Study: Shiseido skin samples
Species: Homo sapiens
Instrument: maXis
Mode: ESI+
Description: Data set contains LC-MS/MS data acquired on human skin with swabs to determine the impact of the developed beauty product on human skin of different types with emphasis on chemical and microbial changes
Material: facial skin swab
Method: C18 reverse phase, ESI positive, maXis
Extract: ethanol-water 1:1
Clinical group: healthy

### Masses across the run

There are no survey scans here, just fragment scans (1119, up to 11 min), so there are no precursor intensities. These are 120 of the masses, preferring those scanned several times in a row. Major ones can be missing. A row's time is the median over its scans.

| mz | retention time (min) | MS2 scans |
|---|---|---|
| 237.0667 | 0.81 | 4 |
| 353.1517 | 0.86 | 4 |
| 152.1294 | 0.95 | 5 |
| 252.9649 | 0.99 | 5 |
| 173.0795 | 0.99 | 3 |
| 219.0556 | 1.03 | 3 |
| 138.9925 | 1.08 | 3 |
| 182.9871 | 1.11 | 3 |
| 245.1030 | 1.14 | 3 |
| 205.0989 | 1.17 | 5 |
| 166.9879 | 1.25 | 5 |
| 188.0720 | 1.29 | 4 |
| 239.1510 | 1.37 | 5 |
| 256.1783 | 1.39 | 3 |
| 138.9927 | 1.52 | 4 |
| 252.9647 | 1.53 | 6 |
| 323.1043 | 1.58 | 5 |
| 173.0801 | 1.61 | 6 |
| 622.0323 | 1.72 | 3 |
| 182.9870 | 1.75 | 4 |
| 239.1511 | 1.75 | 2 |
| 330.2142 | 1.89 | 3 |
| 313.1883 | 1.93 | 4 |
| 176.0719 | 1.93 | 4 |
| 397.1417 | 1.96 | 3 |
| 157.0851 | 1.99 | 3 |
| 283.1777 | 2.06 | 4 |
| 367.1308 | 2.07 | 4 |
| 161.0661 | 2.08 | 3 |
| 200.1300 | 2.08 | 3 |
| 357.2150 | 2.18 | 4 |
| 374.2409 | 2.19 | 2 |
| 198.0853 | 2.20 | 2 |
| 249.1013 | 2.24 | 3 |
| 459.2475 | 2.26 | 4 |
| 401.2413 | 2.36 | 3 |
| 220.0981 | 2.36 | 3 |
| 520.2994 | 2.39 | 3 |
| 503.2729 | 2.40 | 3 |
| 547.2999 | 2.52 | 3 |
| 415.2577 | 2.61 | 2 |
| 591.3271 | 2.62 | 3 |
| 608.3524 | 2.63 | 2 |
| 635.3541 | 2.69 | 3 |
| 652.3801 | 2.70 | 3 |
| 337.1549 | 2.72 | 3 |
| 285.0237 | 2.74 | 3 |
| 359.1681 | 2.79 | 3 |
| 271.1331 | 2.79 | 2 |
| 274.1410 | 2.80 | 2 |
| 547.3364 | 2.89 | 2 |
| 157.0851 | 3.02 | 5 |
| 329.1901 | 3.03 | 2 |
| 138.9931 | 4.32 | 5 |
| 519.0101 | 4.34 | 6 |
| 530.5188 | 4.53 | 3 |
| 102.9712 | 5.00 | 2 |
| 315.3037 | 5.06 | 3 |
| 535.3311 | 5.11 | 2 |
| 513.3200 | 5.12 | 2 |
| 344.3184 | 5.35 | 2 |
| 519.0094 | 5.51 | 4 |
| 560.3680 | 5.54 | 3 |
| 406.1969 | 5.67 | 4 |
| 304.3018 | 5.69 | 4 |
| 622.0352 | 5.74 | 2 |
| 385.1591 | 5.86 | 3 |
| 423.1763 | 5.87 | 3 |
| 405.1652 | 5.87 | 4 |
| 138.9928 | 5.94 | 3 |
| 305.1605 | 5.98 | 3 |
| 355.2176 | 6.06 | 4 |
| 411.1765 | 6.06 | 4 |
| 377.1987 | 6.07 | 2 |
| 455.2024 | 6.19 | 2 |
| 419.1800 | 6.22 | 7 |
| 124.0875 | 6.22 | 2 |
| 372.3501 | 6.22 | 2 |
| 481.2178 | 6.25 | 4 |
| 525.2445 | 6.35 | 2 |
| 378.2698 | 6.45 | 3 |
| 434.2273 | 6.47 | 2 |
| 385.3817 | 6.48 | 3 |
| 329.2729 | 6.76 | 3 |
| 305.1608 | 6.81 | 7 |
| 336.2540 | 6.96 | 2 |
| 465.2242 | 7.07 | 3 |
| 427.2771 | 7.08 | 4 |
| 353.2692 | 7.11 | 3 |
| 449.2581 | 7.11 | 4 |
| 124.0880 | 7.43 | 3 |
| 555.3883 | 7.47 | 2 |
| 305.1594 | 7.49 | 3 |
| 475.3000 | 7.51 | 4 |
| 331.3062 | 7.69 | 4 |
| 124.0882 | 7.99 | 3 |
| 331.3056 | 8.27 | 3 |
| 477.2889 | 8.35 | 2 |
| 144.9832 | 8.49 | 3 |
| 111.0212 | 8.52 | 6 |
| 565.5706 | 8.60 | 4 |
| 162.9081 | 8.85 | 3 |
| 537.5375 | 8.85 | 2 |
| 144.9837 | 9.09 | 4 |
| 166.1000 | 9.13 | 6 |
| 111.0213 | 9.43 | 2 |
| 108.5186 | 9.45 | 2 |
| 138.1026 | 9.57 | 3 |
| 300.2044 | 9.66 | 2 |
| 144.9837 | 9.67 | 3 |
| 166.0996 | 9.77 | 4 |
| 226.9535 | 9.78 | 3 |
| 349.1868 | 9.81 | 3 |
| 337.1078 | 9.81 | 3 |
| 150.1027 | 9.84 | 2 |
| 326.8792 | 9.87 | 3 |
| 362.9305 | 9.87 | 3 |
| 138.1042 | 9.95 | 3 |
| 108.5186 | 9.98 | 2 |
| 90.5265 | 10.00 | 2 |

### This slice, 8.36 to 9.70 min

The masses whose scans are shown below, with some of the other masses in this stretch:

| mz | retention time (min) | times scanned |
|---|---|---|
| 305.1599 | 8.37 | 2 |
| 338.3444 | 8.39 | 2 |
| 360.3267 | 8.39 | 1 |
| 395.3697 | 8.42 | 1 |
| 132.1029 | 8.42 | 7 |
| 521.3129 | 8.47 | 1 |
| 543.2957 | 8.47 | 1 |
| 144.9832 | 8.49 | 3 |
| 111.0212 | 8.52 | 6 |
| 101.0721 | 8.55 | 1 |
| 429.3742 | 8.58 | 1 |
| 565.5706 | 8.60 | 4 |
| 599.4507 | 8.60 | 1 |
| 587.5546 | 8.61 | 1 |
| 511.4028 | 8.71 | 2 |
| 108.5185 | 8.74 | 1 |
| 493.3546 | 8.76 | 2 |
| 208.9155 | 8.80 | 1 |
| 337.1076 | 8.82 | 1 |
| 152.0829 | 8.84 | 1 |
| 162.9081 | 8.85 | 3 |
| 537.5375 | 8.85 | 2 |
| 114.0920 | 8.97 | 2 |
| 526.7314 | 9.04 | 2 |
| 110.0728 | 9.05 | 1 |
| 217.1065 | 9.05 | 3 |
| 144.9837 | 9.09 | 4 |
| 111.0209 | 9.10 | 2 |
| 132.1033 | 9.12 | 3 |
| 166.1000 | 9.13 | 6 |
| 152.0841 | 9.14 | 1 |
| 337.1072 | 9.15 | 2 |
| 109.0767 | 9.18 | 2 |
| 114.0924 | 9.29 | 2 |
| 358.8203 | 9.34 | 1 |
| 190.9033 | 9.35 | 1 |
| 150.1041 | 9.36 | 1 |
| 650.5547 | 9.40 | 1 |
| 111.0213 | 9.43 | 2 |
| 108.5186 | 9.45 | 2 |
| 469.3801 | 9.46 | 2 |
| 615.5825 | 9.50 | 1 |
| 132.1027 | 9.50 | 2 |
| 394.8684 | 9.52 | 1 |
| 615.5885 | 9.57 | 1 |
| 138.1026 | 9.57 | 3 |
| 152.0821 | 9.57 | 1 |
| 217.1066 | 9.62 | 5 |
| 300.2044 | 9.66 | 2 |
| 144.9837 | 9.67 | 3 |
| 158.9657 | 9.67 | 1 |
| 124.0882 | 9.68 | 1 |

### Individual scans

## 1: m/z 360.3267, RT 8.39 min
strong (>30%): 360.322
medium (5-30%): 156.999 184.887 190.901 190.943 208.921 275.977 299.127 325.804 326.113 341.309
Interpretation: Ion formula probably C22H43NNaO+. Another ion of the same compound would help confirm this.

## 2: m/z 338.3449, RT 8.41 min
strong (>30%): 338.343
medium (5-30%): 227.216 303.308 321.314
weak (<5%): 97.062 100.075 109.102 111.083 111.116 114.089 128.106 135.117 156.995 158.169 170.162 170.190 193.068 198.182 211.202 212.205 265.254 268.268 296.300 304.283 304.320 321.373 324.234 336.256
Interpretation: Ion formula probably C22H44NO+. A better scan would help confirm this.

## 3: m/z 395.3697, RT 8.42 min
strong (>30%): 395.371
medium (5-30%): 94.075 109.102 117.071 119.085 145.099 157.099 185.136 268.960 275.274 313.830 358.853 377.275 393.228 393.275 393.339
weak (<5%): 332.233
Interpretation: Ion formula probably C29H47+. A better scan would help confirm this.

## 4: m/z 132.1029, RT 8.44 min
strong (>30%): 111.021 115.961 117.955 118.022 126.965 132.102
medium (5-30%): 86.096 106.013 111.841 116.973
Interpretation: Ion formula probably C6H14NO2+. A better scan would help confirm this. Much of the strong signal is not assigned to this ion.

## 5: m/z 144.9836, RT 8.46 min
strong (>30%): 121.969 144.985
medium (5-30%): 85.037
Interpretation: Ion formula probably C5H2N2NaS+.

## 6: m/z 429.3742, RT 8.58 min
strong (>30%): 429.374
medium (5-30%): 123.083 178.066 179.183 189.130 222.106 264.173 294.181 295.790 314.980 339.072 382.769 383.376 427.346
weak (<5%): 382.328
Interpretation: Ion formula probably C29H49O2+. A better scan would help confirm this.

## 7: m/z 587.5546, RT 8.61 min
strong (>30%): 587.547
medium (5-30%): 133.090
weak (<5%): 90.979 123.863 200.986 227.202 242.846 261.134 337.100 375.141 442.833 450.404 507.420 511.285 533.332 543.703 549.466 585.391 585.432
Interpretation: Ion formula C36H72N2NaO2+; adduct and structure open. Another ion of the same compound would help confirm this.

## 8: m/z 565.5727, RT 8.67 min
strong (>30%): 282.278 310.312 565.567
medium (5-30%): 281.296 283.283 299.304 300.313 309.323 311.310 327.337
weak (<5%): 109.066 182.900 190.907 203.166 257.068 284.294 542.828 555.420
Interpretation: Tentatively N-[2-(hexadecanoylamino)ethyl]octadecanamide, CCCCCCCCCCCCCCCCCC(=O)NCCNC(=O)CCCCCCCCCCCCCCC or a related isomer (C36H72N2O2, [M+H]+). A better scan would help confirm this.
Peak formulas, by exact mass:
109.066 = C7H9O+
281.296 = C18H37N2+
282.278 = C18H36NO+
284.294 = C18H38NO+
299.304 = C18H39N2O+
310.312 = C20H40NO+
327.337 = C20H43N2O+
565.567 = C36H73N2O2+ precursor

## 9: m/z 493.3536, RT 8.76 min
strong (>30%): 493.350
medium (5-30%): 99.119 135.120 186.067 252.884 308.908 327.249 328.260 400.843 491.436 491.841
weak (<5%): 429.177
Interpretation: Ion formula probably C27H50NaO6+. A better scan would help confirm this.

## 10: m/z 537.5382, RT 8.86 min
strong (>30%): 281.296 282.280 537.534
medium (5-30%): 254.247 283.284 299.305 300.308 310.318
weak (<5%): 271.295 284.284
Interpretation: Tentatively N-[2-(hexadecanoylamino)ethyl]hexadecanamide, CCCCCCCCCCCCCCCC(=O)NCCNC(=O)CCCCCCCCCCCCCCC or a related isomer (C34H68N2O2, [M+H]+). Class: Fatty Acyls.
Peak formulas, by exact mass:
254.247 = C16H32NO+
281.296 = C18H37N2+
282.280 = C18H36NO+
299.305 = C18H39N2O+
537.534 = C34H69N2O2+ precursor

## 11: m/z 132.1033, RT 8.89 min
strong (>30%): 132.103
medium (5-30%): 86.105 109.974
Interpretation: Ion formula probably C6H14NO2+. A better scan would help confirm this.

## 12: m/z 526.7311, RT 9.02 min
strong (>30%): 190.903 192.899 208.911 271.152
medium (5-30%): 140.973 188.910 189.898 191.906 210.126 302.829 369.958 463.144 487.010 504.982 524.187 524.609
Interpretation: Likely inorganic or metal-containing ion. A better scan would help confirm this.

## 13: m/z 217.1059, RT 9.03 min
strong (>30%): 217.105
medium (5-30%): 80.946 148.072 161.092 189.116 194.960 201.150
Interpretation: Likely inorganic or metal-containing ion. A better scan would help confirm this.

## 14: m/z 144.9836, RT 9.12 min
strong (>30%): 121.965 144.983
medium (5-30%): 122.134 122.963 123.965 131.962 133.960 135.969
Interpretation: Ion formula probably C5H2N2NaS+. A better scan would help confirm this.

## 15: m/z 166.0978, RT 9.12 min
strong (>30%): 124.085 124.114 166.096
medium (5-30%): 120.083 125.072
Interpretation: Ion formula C8H12N3O+; adduct and structure open. A better scan would help confirm this.

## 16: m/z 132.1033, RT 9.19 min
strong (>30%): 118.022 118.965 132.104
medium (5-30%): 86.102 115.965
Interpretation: Ion formula probably C6H14NO2+.

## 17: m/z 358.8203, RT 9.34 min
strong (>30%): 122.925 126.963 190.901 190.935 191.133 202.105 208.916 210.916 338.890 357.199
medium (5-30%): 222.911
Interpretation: Likely inorganic or metal-containing ion. A better scan would help confirm this.

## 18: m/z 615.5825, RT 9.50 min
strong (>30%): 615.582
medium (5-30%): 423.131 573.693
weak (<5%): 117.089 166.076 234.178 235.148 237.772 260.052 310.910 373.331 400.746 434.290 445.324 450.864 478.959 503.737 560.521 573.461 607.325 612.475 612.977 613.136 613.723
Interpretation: Ion formula C38H76N2NaO2+; adduct and structure open. Another ion of the same compound would help confirm this.

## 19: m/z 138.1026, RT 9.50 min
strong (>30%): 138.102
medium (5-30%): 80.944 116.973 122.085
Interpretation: Ion formula probably C7H12N3+.

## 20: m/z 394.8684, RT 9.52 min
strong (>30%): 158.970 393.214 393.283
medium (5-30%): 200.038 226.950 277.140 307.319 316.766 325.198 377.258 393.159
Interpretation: Probably not a sample metabolite as such: salt cluster ion, C3H7O8Cl2Na5K+. A better scan would help confirm this.

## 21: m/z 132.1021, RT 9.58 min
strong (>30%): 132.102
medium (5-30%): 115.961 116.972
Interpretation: Ion formula C6H14NO2+; adduct and structure open. A better scan would help confirm this.

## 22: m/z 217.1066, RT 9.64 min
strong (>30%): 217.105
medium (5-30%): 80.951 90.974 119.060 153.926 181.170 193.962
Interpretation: Likely inorganic or metal-containing ion. A better scan would help confirm this.

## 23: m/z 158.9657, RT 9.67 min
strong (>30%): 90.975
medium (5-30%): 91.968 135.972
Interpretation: Likely salt cluster ion. A better scan would help confirm this.

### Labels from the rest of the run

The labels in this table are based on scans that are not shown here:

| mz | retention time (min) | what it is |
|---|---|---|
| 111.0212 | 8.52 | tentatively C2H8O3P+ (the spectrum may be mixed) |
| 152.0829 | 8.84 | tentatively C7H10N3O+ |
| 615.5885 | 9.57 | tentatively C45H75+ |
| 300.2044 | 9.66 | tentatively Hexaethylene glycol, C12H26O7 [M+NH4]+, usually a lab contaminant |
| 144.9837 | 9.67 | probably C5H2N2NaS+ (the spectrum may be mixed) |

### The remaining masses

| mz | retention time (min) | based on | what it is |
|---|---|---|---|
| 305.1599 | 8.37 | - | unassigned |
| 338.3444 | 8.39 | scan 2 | tentatively C22H44NO+ |
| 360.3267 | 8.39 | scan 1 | tentatively C22H43NNaO+ |
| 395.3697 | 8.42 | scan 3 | tentatively C29H47+ |
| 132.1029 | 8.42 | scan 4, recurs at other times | tentatively C6H14NO2+ (the spectrum may be mixed) (perhaps background, or a peak's tail) |
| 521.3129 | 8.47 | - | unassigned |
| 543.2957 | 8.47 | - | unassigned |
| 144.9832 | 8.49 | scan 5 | tentatively C5H2N2NaS+ |
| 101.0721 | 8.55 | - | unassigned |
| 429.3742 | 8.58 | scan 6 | tentatively C29H49O2+ |
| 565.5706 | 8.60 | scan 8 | tentatively N-[2-(hexadecanoylamino)ethyl]octadecanamide or an isomer, C36H72N2O2 [M+H]+, usually a lab contaminant |
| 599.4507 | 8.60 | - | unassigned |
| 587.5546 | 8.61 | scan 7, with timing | probably [M+Na]+ of the molecule that gives 565.5706 (tentatively N-[2-(hexadecanoylamino)ethyl]octadecanamide or an isomer), usually a lab contaminant |
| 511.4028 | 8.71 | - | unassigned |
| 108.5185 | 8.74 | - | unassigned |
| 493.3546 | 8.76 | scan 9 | tentatively C27H50NaO6+ |
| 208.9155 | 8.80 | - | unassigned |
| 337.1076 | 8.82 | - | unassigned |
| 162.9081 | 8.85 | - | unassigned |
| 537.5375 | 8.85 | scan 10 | tentatively N-[2-(hexadecanoylamino)ethyl]hexadecanamide or an isomer, C34H68N2O2 [M+H]+, usually a lab contaminant |
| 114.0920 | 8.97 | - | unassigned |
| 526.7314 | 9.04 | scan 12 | probably an inorganic or metal-containing ion |
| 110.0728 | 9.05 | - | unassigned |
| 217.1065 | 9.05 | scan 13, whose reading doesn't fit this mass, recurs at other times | unassigned (perhaps background, or a peak's tail) |
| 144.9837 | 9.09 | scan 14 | tentatively C5H2N2NaS+ |
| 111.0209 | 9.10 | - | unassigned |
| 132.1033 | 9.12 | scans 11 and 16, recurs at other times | tentatively C6H14NO2+ (perhaps background, or a peak's tail) |
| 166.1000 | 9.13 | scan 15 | probably C8H12N3O+ |
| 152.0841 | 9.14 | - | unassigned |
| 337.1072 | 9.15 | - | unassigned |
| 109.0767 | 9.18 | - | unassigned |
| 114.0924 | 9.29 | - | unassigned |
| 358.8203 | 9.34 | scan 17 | probably an inorganic or metal-containing ion |
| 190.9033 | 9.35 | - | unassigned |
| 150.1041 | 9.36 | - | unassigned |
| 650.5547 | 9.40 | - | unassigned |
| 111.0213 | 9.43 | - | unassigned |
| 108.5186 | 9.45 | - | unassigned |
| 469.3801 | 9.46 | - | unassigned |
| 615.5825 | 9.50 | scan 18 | probably C38H76N2NaO2+ |
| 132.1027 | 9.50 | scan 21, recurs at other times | probably C6H14NO2+ (perhaps background, or a peak's tail) |
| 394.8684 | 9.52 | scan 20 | probably a salt cluster ion |
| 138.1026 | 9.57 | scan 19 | tentatively C7H12N3+ |
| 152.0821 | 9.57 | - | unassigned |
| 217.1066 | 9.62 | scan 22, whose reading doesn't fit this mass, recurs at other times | unassigned (perhaps background, or a peak's tail) |
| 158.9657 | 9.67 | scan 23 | probably a salt cluster ion |
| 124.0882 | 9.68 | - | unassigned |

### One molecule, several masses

- At 8.60 min, 2 masses probably come from one molecule, tentatively N-[2-(hexadecanoylamino)ethyl]octadecanamide or an isomer (C36H72N2O2), usually a lab contaminant: 565.5706 [M+H]+ and 587.5546 [M+Na]+.